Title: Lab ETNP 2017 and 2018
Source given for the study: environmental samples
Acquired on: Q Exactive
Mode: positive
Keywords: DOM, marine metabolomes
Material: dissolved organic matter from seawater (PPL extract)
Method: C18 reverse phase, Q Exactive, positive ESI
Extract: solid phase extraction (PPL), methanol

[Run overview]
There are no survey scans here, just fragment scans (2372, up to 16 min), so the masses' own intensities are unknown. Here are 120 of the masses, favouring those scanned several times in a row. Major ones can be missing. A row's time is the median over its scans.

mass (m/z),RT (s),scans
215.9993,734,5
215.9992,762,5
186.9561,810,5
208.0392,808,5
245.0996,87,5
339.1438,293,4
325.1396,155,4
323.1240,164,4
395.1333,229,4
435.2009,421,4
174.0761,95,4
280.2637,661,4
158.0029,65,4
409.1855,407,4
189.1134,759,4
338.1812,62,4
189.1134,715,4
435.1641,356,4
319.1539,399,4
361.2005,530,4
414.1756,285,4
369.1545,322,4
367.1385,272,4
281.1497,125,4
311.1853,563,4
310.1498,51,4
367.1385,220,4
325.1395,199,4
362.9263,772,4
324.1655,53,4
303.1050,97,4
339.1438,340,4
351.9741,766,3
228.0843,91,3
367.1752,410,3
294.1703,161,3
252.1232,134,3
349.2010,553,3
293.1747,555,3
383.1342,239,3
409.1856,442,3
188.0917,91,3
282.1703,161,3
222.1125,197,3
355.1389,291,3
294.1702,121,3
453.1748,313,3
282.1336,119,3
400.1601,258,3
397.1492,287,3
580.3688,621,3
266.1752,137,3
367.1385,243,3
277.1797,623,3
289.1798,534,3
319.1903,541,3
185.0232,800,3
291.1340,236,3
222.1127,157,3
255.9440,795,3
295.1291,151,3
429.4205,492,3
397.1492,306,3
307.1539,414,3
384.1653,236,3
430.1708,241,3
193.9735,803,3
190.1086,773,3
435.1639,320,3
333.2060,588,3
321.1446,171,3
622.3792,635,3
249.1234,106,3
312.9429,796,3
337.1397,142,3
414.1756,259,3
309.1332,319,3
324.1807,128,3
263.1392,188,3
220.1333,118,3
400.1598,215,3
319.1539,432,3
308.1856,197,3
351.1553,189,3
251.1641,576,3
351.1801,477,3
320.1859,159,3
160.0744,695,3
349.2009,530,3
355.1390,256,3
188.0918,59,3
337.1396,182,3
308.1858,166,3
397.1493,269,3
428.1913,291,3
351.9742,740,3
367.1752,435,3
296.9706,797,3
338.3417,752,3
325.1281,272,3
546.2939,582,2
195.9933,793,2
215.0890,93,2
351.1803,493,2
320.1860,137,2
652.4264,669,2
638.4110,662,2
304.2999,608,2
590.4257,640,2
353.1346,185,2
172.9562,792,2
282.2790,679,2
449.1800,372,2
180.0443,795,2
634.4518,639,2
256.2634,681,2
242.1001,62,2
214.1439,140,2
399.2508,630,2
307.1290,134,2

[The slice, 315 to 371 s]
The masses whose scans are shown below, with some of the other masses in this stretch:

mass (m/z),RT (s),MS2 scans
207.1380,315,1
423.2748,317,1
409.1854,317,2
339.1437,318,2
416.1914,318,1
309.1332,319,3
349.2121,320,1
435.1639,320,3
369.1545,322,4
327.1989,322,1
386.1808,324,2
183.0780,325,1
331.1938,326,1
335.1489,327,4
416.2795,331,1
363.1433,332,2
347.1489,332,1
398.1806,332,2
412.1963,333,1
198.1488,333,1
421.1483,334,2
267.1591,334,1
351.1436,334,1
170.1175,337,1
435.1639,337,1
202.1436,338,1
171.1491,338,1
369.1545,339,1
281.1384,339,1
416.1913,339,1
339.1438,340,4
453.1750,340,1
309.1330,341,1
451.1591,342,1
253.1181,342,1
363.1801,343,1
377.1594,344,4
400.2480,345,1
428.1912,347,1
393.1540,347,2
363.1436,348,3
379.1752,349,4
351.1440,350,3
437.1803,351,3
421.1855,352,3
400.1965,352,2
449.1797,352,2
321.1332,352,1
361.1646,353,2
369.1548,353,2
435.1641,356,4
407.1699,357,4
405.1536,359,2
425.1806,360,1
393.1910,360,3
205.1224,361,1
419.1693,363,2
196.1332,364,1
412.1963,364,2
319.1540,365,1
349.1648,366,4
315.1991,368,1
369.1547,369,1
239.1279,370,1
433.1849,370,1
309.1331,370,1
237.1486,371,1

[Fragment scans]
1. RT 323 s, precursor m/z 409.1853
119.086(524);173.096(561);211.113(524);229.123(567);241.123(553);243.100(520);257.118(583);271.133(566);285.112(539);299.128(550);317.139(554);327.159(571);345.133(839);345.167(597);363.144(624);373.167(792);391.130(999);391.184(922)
C21H29O8+; most likely C21H28O8 as [M+H]+. No structure assigned. (p = 0.89).
Peaks:
119.086: C9H11+
173.096: C12H13O+
211.113: C15H15O+
229.123: C15H17O2+
241.123: C16H17O2+
257.118: C16H17O3+
271.133: C17H19O3+
299.128: C18H19O4+
317.139: C18H21O5+
327.159: C20H23O4+
345.133: C19H21O6+
363.144: C19H23O7+

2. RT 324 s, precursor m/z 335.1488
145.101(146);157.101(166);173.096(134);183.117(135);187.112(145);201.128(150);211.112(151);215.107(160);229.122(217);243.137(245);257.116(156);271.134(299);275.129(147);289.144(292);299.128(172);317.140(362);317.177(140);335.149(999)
C18H23O6+; most likely C18H22O6 as [M+H]+. No structure assigned. (p = 0.74).
Peaks:
157.101: C12H13+
173.096: C12H13O+
183.117: C14H15+
187.112: C13H15O+
201.128: C14H17O+
211.112: C15H15O+
215.107: C14H15O2+
229.122: C15H17O2+
271.134: C17H19O3+
289.144: C17H21O4+
299.128: C18H19O4+
335.149: precursor

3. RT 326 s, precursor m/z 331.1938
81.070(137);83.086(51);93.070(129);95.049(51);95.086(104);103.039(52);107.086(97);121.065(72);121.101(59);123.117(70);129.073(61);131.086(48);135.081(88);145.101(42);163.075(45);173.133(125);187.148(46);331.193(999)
Tentative formulas, best first: C17H31O4S+, score 0.65; C20H28ClN2+, score 0.09. The first would be C17H30O4S as [M+H]+. If C17H31O4S+: fragment formulas: 187.148 C14H19+, 173.133 C13H17+, 163.075 C10H11O2+, 135.081 C9H11O+, 131.086 C10H11+, 129.073 C7H13S+, 123.117 C9H15+, 121.101 C9H13+, 121.065 C8H9O+, 107.086 C8H11+, 103.039 C4H7O3+, 95.086 C7H11+, 95.049 C6H7O+, 93.070 C7H9+, 83.086 C6H11+, 81.070 C6H9+. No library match.

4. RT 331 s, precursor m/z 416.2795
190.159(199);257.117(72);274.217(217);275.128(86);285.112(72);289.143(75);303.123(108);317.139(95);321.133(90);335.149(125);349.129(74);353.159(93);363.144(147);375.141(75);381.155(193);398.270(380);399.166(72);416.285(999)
Precursor loses H2O to 398.270. Tentative formulas, best first: C25H38NO4+, score 0.84. The first would be C25H37NO4 as [M+H]+. If C25H38NO4+: fragment formulas: 398.270 C25H36NO3+, 289.143 C17H21O4+, 275.128 C16H19O4+, 274.217 C18H28NO+, 257.117 C16H17O3+, 190.159 C13H20N+. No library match.

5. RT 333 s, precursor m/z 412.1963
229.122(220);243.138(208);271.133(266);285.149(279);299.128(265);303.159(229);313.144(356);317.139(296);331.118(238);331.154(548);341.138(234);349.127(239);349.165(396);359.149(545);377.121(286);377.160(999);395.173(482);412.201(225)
C20H30NO8+; most likely C20H26O8 as [M+NH4]+. No structure assigned. This scan alone may not settle the call. (p = 0.89).
Peaks:
229.122: C15H17O2+
243.138: C16H19O2+
271.133: C17H19O3+
285.149: C18H21O3+
299.128: C18H19O4+
303.159: C18H23O4+
313.144: C19H21O4+
317.139: C18H21O5+
331.118: C18H19O6+
331.154: C19H23O5+
341.138: C20H21O5+
349.165: C19H25O6+
359.149: C20H23O6+
377.160: C20H25O7+
412.201: precursor

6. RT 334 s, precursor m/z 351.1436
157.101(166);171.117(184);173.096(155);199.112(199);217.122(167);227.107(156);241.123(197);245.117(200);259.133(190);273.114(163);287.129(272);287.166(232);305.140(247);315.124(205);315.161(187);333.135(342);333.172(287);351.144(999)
C18H23O7+; most likely C18H22O7 as [M+H]+. No structure assigned. (p = 0.83).
Structure candidates for C18H22O7 [M+H]+, most likely first:
0.08 CCc1oc(=O)cc2c1CC1OC(=O)C3(C)C(O)C(O)C(O)C2(C)C13
0.05 CC1C(=O)OC2CC34C5CC(C(C)(C)C)C3C(=O)OC4(C(=O)O5)C21O
0.87 other
Peaks:
157.101: C12H13+
171.117: C13H15+
173.096: C12H13O+
199.112: C14H15O+
217.122: C14H17O2+
227.107: C15H15O2+
241.123: C16H17O2+
245.117: C15H17O3+
259.133: C16H19O3+
351.144: precursor

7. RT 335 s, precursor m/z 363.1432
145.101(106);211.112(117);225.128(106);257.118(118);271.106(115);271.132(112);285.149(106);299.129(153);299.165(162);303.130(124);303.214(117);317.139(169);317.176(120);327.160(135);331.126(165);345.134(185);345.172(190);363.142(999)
C19H23O7+; most likely C19H22O7 as [M+H]+. No structure assigned. (p = 0.85).
Peaks:
211.112: C15H15O+
225.128: C16H17O+
257.118: C16H17O3+
271.132: C17H19O3+
285.149: C18H21O3+
299.129: C18H19O4+
317.139: C18H21O5+
345.134: C19H21O6+
363.142: precursor

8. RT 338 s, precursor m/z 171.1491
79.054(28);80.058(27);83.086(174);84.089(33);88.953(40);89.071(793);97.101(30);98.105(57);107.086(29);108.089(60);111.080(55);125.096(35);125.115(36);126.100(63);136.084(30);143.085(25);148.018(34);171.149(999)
C9H19N2O+; most likely C9H18N2O as [M+H]+. No structure assigned. (p = 0.88).
Structure candidates for C9H18N2O [M+H]+, most likely first:
0.07 2-amino-N-cyclohexylpropanamide, CC(N)C(=O)NC1CCCCC1
0.04 2-(methylamino)-N-(1-methylcyclopentyl)acetamide, CNCC(=O)NC1(C)CCCC1
0.04 1-Cyclohexyl-3-ethylurea, CCNC(=O)NC1CCCCC1
0.85 other
Peaks:
83.086: C6H11+
89.071: C3H9N2O+
111.080: C7H11O+
125.096: C8H13O+
171.149: precursor

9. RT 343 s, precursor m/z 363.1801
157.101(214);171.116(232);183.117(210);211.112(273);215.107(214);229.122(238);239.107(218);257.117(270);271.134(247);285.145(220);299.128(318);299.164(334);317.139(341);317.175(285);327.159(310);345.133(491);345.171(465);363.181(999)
C20H27O6+; most likely C20H26O6 as [M+H]+. No structure assigned. (p = 0.88).
Peaks:
157.101: C12H13+
171.116: C13H15+
183.117: C14H15+
211.112: C15H15O+
215.107: C14H15O2+
229.122: C15H17O2+
257.117: C16H17O3+
271.134: C17H19O3+
299.128: C18H19O4+
299.164: C19H23O3+
317.139: C18H21O5+
317.175: C19H25O4+
327.159: C20H23O4+
345.171: C20H25O5+
363.181: precursor

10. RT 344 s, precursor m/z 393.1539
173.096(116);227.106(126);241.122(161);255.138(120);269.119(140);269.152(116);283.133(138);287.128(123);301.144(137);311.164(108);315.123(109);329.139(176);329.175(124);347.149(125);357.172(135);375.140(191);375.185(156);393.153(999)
C20H25O8+; most likely C20H24O8 as [M+H]+. No structure assigned. (p = 0.89).
Peaks:
173.096: C12H13O+
227.106: C15H15O2+
241.122: C16H17O2+
255.138: C17H19O2+
283.133: C18H19O3+
287.128: C17H19O4+
301.144: C18H21O4+
315.123: C18H19O5+
329.139: C19H21O5+
347.149: C19H23O6+
393.153: precursor

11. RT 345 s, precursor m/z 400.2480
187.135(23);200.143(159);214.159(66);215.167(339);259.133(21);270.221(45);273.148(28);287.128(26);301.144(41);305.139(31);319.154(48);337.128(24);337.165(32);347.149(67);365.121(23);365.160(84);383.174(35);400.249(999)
Ion formula probably C24H34NO4+. (p = 0.90).
Peaks:
200.143: C14H18N+
214.159: C15H20N+
215.167: C15H21N+•
259.133: C16H19O3+
270.221: C19H28N+
273.148: C17H21O3+
287.128: C17H19O4+
301.144: C18H21O4+
400.249: precursor

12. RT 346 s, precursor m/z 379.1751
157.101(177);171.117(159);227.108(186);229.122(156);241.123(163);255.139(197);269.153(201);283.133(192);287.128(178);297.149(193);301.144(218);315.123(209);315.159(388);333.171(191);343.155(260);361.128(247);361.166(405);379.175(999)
C20H27O7+; most likely C20H26O7 as [M+H]+. No structure assigned. (p = 0.92).
Peaks:
157.101: C12H13+
171.117: C13H15+
227.108: C15H15O2+
229.122: C15H17O2+
241.123: C16H17O2+
255.139: C17H19O2+
269.153: C18H21O2+
283.133: C18H19O3+
287.128: C17H19O4+
297.149: C19H21O3+
301.144: C18H21O4+
315.123: C18H19O5+
315.159: C19H23O4+
333.171: C19H25O5+
343.155: C20H23O5+
379.175: precursor

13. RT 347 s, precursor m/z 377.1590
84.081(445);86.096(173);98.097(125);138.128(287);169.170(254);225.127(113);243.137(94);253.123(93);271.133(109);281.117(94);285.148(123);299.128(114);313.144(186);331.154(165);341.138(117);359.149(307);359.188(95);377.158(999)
Precursor loses H2O to 359.149, 2 H2O to 341.138, CH2O2 to 331.154, CH2O2 + H2O to 313.144. By mass alone: 169.170 C10H21N2+, 138.128 C9H16N+, 98.097 C6H12N+, 86.096 C5H12N+, 84.081 C5H10N+. No formula scored well. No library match.

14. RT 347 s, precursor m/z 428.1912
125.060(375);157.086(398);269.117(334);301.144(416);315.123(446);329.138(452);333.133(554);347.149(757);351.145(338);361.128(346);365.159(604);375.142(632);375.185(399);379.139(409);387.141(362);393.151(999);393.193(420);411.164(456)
C20H30NO9+; most likely C20H26O9 as [M+NH4]+. No structure assigned. (p = 0.95).
Peaks:
125.060: C7H9O2+
157.086: C8H13O3+
269.117: C17H17O3+
301.144: C18H21O4+
315.123: C18H19O5+
329.138: C19H21O5+
333.133: C18H21O6+
347.149: C19H23O6+
351.145: C18H23O7+
361.128: C19H21O7+
365.159: C19H25O7+
379.139: C19H23O8+

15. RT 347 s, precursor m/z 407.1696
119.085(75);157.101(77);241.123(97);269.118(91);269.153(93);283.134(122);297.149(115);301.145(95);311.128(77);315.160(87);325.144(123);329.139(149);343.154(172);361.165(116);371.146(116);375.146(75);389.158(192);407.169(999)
C21H27O8+; most likely C21H26O8 as [M+H]+. No structure assigned. (p = 0.82). Class: Prenol lipids.
Peaks:
119.085: C9H11+
157.101: C12H13+
241.123: C16H17O2+
269.118: C17H17O3+
269.153: C18H21O2+
283.134: C18H19O3+
297.149: C19H21O3+
311.128: C19H19O4+
315.160: C19H23O4+
325.144: C20H21O4+
329.139: C19H21O5+
343.154: C20H23O5+
361.165: C20H25O6+
407.169: precursor

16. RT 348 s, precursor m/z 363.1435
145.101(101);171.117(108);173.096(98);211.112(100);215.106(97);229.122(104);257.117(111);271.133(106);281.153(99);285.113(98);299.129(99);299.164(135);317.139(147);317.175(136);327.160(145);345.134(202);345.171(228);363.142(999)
C19H23O7+; most likely C19H22O7 as [M+H]+. No structure assigned. (p = 0.89).
Peaks:
171.117: C13H15+
173.096: C12H13O+
211.112: C15H15O+
215.106: C14H15O2+
229.122: C15H17O2+
257.117: C16H17O3+
271.133: C17H19O3+
285.113: C17H17O4+
299.129: C18H19O4+
317.139: C18H21O5+
345.134: C19H21O6+
363.142: precursor

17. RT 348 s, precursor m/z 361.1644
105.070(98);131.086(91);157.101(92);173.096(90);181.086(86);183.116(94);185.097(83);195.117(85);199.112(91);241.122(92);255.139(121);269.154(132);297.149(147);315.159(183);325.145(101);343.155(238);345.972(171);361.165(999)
C20H25O6+; most likely C20H24O6 as [M+H]+. No structure assigned. (p = 0.75).
Peaks:
105.070: C8H9+
131.086: C10H11+
157.101: C12H13+
173.096: C12H13O+
181.086: C10H13O3+
183.116: C14H15+
185.097: C13H13O+
195.117: C15H15+
199.112: C14H15O+
241.122: C16H17O2+
255.139: C17H19O2+
269.154: C18H21O2+
297.149: C19H21O3+
315.159: C19H23O4+
343.155: C20H23O5+
361.165: precursor

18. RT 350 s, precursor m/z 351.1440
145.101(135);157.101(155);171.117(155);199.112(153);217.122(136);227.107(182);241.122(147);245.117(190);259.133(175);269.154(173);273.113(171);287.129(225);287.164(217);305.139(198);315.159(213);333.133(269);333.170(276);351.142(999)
C18H23O7+; most likely C18H22O7 as [M+H]+. No structure assigned. (p = 0.87).
Peaks:
157.101: C12H13+
171.117: C13H15+
199.112: C14H15O+
217.122: C14H17O2+
227.107: C15H15O2+
241.122: C16H17O2+
245.117: C15H17O3+
259.133: C16H19O3+
273.113: C16H17O4+
287.129: C17H19O4+
305.139: C17H21O5+
333.133: C18H21O6+
351.142: precursor

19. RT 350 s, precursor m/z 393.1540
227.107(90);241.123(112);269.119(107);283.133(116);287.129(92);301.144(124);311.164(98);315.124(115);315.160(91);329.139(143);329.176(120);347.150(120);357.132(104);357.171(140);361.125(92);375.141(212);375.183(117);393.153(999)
C20H25O8+; most likely C20H24O8 as [M+H]+. No structure assigned. (p = 0.88).
Peaks:
227.107: C15H15O2+
241.123: C16H17O2+
283.133: C18H19O3+
287.129: C17H19O4+
301.144: C18H21O4+
315.124: C18H19O5+
315.160: C19H23O4+
329.139: C19H21O5+
347.150: C19H23O6+
393.153: precursor

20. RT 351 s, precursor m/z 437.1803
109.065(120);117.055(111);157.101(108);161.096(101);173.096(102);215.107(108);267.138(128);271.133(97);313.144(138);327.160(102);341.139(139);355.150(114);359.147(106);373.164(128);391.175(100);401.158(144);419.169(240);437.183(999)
C22H29O9+; most likely C22H28O9 as [M+H]+. No structure assigned. (p = 0.86).
Peaks:
109.065: C7H9O+
117.055: C5H9O3+
157.101: C12H13+
161.096: C11H13O+
173.096: C12H13O+
215.107: C14H15O2+
267.138: C18H19O2+
271.133: C17H19O3+
313.144: C19H21O4+
327.160: C20H23O4+
341.139: C20H21O5+
373.164: C21H25O6+
391.175: C21H27O7+
419.169: C22H27O8+
437.183: precursor

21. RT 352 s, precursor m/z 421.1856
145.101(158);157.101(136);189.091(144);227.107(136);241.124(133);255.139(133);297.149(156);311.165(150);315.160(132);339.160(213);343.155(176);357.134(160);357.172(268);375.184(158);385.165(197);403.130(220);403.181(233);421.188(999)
C22H29O8+; most likely C22H28O8 as [M+H]+. No structure assigned. (p = 0.83).
Peaks:
157.101: C12H13+
189.091: C12H13O2+
227.107: C15H15O2+
255.139: C17H19O2+
297.149: C19H21O3+
311.165: C20H23O3+
315.160: C19H23O4+
339.160: C21H23O4+
357.134: C20H21O6+
385.165: C22H25O6+
421.188: precursor

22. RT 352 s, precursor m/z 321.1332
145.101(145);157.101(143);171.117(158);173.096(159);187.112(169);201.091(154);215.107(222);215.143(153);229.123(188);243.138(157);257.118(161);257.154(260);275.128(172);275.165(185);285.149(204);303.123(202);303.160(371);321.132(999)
C17H21O6+; most likely C17H20O6 as [M+H]+. No structure assigned. (p = 0.87).
Peaks:
157.101: C12H13+
171.117: C13H15+
173.096: C12H13O+
187.112: C13H15O+
201.091: C13H13O2+
215.107: C14H15O2+
215.143: C15H19O+
229.123: C15H17O2+
243.138: C16H19O2+
257.118: C16H17O3+
275.128: C16H19O4+
303.123: C17H19O5+
321.132: precursor

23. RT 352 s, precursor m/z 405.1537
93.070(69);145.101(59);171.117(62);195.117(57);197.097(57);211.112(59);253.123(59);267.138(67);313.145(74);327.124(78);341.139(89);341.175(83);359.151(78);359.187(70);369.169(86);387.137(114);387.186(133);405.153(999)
Ion formula probably C21H25O8+. (p = 0.51).
Peaks:
93.070: C7H9+
171.117: C13H15+
195.117: C15H15+
197.097: C14H13O+
211.112: C15H15O+
253.123: C17H17O2+
267.138: C18H19O2+
341.139: C20H21O5+
405.153: precursor

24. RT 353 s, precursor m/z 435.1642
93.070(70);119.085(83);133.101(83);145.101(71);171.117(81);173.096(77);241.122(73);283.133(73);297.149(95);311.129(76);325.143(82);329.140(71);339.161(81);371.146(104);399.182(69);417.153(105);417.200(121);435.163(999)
The ion is C22H27O9+. This scan alone may not settle the call. (p = 0.96).
Peaks:
93.070: C7H9+
119.085: C9H11+
133.101: C10H13+
171.117: C13H15+
173.096: C12H13O+
241.122: C16H17O2+
283.133: C18H19O3+
297.149: C19H21O3+
311.129: C19H19O4+
325.143: C20H21O4+
435.163: precursor

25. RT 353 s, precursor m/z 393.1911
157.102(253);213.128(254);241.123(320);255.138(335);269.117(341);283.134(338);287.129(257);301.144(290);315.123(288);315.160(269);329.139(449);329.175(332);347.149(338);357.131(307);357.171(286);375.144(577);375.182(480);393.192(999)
The ion is C21H29O7+. (p = 0.91).
Peaks:
157.102: C12H13+
213.128: C15H17O+
241.123: C16H17O2+
255.138: C17H19O2+
283.134: C18H19O3+
287.129: C17H19O4+
301.144: C18H21O4+
315.123: C18H19O5+
315.160: C19H23O4+
329.139: C19H21O5+
329.175: C20H25O4+
347.149: C19H23O6+
393.192: precursor

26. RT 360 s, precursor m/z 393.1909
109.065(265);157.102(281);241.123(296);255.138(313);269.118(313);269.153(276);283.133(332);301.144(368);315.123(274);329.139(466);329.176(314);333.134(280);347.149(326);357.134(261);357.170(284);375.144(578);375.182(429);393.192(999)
C21H29O7+; most likely C21H28O7 as [M+H]+. No structure assigned. (p = 0.86).
Peaks:
109.065: C7H9O+
157.102: C12H13+
241.123: C16H17O2+
255.138: C17H19O2+
269.153: C18H21O2+
283.133: C18H19O3+
301.144: C18H21O4+
315.123: C18H19O5+
329.139: C19H21O5+
329.176: C20H25O4+
333.134: C18H21O6+
347.149: C19H23O6+
357.170: C21H25O5+
375.182: C21H27O6+
393.192: precursor

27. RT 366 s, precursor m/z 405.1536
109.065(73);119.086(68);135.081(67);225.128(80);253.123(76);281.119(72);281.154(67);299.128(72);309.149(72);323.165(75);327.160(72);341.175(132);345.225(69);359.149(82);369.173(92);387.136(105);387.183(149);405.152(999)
Ion formula probably C21H25O8+. This scan alone may not settle the call. (p = 0.71).
Peaks:
109.065: C7H9O+
119.086: C9H11+
135.081: C9H11O+
225.128: C16H17O+
253.123: C17H17O2+
281.154: C19H21O2+
299.128: C18H19O4+
309.149: C20H21O3+
327.160: C20H23O4+
359.149: C20H23O6+
405.152: precursor

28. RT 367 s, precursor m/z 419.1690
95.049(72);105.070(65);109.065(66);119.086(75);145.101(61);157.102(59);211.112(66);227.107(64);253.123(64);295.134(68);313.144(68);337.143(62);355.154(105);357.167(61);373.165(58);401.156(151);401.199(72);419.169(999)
Ion formula probably C22H27O8+. This scan alone may not settle the call. (p = 0.90).
Peaks:
95.049: C6H7O+
105.070: C8H9+
109.065: C7H9O+
119.086: C9H11+
157.102: C12H13+
211.112: C15H15O+
227.107: C15H15O2+
253.123: C17H17O2+
295.134: C19H19O3+
313.144: C19H21O4+
337.143: C21H21O4+
355.154: C21H23O5+
373.165: C21H25O6+
419.169: precursor

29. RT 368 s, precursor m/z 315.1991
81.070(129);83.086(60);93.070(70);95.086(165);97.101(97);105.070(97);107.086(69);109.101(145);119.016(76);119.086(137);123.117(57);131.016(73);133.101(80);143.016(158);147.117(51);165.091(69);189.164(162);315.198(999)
Tentative formulas, best first: C17H31O3S+, score 0.50. If C17H31O3S+: fragment formulas: 189.164 C14H21+, 165.091 C10H13O2+, 147.117 C11H15+, 143.016 C6H7O2S+, 133.101 C10H13+, 131.016 C5H7O2S+, 123.117 C9H15+, 119.086 C9H11+, 119.016 C4H7O2S+, 109.101 C8H13+, 107.086 C8H11+, 105.070 C8H9+, 97.101 C7H13+, 95.086 C7H11+, 93.070 C7H9+, 83.086 C6H11+, 81.070 C6H9+. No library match.

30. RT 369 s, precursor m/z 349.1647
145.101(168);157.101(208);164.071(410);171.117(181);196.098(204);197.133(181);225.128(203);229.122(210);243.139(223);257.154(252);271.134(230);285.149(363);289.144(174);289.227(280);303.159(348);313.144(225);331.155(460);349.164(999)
C19H25O6+; most likely C19H24O6 as [M+H]+. No structure assigned. (p = 0.85).
Peaks:
157.101: C12H13+
171.117: C13H15+
197.133: C15H17+
225.128: C16H17O+
229.122: C15H17O2+
243.139: C16H19O2+
257.154: C17H21O2+
271.134: C17H19O3+
285.149: C18H21O3+
289.144: C17H21O4+
303.159: C18H23O4+
313.144: C19H21O4+
331.155: C19H23O5+
349.164: precursor

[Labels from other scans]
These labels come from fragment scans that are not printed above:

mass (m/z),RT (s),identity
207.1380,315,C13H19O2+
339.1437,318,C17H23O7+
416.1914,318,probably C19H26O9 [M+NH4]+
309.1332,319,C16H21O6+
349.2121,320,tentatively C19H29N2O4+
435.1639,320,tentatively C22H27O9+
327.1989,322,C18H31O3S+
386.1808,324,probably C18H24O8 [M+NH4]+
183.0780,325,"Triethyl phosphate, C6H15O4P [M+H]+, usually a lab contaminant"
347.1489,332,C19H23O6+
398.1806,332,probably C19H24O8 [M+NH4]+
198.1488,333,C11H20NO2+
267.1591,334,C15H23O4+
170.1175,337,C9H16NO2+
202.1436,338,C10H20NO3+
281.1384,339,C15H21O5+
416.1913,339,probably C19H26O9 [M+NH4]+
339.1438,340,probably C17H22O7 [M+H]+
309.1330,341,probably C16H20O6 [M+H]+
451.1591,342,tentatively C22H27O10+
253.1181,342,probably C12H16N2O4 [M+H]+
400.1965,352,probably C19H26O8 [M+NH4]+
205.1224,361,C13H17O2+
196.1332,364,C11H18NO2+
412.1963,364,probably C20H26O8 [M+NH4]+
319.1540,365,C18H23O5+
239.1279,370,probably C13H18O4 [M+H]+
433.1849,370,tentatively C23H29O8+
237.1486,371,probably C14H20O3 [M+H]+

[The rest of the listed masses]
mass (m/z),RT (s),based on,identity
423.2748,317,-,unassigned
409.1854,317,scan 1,probably C21H28O8 [M+H]+
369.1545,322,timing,probably [M+H]+ of the molecule that gives 386.1808 (C18H24O8)
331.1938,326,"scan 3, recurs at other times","unassigned (perhaps background, or a peak's tail)"
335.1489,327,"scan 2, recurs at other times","probably C18H22O6 [M+H]+ (perhaps background, or a peak's tail)"
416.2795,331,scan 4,unassigned
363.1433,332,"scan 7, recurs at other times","probably C19H22O7 [M+H]+ (perhaps background, or a peak's tail)"
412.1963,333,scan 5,probably C20H26O8 [M+NH4]+
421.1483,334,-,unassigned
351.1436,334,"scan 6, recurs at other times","probably C18H22O7 [M+H]+ (perhaps background, or a peak's tail)"
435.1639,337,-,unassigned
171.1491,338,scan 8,probably C9H18N2O [M+H]+
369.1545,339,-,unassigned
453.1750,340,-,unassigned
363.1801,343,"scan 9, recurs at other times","probably C20H26O6 [M+H]+ (perhaps background, or a peak's tail)"
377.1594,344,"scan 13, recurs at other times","unassigned (perhaps background, or a peak's tail)"
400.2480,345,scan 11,tentatively C24H34NO4+
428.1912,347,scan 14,probably C20H26O9 [M+NH4]+
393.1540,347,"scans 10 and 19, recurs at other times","probably C20H24O8 [M+H]+ (perhaps background, or a peak's tail)"
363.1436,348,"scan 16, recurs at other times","probably C19H22O7 [M+H]+ (perhaps background, or a peak's tail)"
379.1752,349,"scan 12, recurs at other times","probably C20H26O7 [M+H]+ (perhaps background, or a peak's tail)"
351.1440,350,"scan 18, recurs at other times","probably C18H22O7 [M+H]+ (perhaps background, or a peak's tail)"
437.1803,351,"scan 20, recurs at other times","probably C22H28O9 [M+H]+ (perhaps background, or a peak's tail)"
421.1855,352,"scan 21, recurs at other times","probably C22H28O8 [M+H]+ (perhaps background, or a peak's tail)"
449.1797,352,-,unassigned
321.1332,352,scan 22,probably C17H20O6 [M+H]+
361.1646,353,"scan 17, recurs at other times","probably C20H24O6 [M+H]+ (perhaps background, or a peak's tail)"
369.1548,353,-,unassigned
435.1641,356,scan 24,probably C22H27O9+
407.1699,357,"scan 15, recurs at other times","probably C21H26O8 [M+H]+ (perhaps background, or a peak's tail)"
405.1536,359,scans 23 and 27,tentatively C21H25O8+
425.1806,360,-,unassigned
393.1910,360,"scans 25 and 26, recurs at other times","probably C21H28O7 [M+H]+ (perhaps background, or a peak's tail)"
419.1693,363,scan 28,tentatively C22H27O8+
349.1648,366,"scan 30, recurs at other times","probably C19H24O6 [M+H]+ (perhaps background, or a peak's tail)"
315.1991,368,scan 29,unassigned
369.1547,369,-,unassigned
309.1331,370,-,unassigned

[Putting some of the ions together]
- At 324 s, 2 masses probably come from one molecule, C18H24O8: 386.1808 [M+NH4]+ and 369.1545 [M+H]+.